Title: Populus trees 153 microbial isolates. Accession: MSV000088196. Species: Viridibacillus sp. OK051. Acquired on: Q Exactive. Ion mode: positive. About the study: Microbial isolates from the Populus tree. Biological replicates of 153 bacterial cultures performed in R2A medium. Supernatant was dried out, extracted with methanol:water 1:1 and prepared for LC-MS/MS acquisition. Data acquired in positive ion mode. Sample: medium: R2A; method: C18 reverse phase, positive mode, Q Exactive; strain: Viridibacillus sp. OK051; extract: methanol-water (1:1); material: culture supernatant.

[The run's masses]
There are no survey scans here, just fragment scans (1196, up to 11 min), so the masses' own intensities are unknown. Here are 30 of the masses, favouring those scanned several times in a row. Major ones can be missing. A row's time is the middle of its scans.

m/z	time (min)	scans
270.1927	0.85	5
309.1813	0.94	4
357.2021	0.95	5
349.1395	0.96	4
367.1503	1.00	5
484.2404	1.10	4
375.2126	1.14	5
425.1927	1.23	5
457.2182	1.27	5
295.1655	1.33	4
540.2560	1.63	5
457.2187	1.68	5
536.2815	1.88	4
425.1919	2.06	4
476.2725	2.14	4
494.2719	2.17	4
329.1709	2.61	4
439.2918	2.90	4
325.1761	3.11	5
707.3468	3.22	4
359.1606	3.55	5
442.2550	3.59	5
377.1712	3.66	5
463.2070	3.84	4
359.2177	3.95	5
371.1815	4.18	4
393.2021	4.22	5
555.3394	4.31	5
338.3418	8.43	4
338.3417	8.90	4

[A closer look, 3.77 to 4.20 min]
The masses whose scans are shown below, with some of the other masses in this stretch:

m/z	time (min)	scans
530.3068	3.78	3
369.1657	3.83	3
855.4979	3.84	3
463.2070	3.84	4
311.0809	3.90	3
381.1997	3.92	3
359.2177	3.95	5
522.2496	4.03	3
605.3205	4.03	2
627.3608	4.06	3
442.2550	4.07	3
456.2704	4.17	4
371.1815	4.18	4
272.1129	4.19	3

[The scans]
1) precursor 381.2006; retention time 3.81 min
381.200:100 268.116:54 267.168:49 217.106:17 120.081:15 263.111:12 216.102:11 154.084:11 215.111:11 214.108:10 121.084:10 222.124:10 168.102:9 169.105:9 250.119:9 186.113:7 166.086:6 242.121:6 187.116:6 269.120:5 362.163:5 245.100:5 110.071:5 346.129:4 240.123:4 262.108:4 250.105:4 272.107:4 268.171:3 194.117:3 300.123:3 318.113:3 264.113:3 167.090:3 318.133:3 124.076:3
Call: Low-mass fragments fit 110.071 C5H8N3+. Formula: undetermined. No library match.

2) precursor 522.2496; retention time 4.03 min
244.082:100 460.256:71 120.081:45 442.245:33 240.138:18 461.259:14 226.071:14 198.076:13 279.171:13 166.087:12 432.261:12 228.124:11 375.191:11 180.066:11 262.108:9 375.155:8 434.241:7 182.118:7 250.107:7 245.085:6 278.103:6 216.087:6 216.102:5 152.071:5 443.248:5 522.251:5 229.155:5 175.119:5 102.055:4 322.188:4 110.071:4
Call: Low-mass fragments fit 166.087 C9H12NO2+, 152.071 C8H10NO2+. Formula: undetermined. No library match.

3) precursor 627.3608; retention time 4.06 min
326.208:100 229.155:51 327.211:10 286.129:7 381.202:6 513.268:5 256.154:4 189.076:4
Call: Tentative formulas, best first: C30H51N4O10+, score 0.11. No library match.

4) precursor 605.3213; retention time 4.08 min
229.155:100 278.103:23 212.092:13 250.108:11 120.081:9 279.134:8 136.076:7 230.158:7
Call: Ion formula probably C30H45N4O9+. Confidence 0.58.
Peak formulas, by exact mass: 136.076 C8H10NO+; 212.092 C10H14NO4+; 229.155 C11H21N2O3+; 250.108 C13H16NO4+; 278.103 C14H16NO5+; 279.134 C14H19N2O4+

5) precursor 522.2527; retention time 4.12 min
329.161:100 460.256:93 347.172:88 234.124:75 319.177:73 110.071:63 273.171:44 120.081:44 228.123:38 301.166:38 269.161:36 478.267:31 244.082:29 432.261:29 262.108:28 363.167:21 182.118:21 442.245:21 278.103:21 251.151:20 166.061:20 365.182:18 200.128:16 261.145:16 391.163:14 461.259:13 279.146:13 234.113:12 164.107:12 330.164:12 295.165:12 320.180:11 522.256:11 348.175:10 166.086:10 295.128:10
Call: Low-mass fragments fit 164.107 C10H14NO+, 110.071 C5H8N3+. Possible markers: 110.071 (histidine immonium). Formula: undetermined. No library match.

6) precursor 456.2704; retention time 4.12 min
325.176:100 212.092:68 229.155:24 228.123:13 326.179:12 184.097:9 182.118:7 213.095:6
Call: Ion C22H38N3O7+, likely [M+H]+ of C22H37N3O7; structure open. Confidence 0.89. Class: Carboxylic acids and derivatives.
Peak formulas, by exact mass: 182.118 C10H16NO2+; 184.097 C9H14NO3+; 212.092 C10H14NO4+; 228.123 C11H18NO4+; 229.155 C11H21N2O3+; 325.176 C16H25N2O5+

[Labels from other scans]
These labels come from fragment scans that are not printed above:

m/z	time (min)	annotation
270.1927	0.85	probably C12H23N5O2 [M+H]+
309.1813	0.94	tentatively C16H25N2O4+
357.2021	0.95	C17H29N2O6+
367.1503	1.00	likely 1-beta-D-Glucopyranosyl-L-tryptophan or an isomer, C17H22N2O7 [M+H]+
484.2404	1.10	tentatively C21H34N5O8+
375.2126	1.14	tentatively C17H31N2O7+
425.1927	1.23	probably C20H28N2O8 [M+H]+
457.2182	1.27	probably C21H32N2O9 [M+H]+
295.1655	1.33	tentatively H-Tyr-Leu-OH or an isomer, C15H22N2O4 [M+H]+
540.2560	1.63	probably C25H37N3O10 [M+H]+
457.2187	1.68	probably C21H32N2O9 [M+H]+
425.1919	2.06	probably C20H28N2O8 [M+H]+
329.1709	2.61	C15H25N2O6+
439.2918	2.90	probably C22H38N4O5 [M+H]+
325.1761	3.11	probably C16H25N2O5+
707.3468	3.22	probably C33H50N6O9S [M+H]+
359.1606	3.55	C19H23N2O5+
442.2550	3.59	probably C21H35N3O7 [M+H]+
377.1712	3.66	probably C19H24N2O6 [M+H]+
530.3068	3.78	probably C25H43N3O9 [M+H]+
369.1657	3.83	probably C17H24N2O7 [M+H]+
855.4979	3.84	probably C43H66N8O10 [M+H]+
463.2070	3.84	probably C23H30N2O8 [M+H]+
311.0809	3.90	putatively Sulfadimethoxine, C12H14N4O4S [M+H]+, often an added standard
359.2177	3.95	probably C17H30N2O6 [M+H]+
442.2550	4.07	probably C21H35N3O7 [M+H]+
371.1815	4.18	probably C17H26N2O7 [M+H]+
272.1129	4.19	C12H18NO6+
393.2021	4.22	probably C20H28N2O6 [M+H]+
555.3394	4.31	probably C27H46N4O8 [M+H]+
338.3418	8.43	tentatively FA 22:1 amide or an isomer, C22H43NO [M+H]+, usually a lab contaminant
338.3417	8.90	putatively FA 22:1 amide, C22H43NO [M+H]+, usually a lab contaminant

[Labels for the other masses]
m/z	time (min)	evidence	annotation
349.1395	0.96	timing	probably [M+H-H2O]+ of the molecule that gives 367.1503 (likely 1-beta-D-Glucopyranosyl-L-tryptophan or an isomer)
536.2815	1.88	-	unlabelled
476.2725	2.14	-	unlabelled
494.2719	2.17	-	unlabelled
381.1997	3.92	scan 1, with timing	probably [M+Na]+ of the molecule that gives 359.2177 (C17H30N2O6)
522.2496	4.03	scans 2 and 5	unlabelled
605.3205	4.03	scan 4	tentatively C30H45N4O9+
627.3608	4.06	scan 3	unlabelled
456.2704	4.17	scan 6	probably C22H37N3O7 [M+H]+

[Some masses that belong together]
- At 1.00 min, 2 masses probably come from one molecule, likely 1-beta-D-Glucopyranosyl-L-tryptophan or an isomer (C17H22N2O7): 367.1503 [M+H]+ and 349.1395 [M+H-H2O]+.
- At 3.95 min, 2 masses probably come from one molecule, C17H30N2O6: 359.2177 [M+H]+ and 381.1997 [M+Na]+.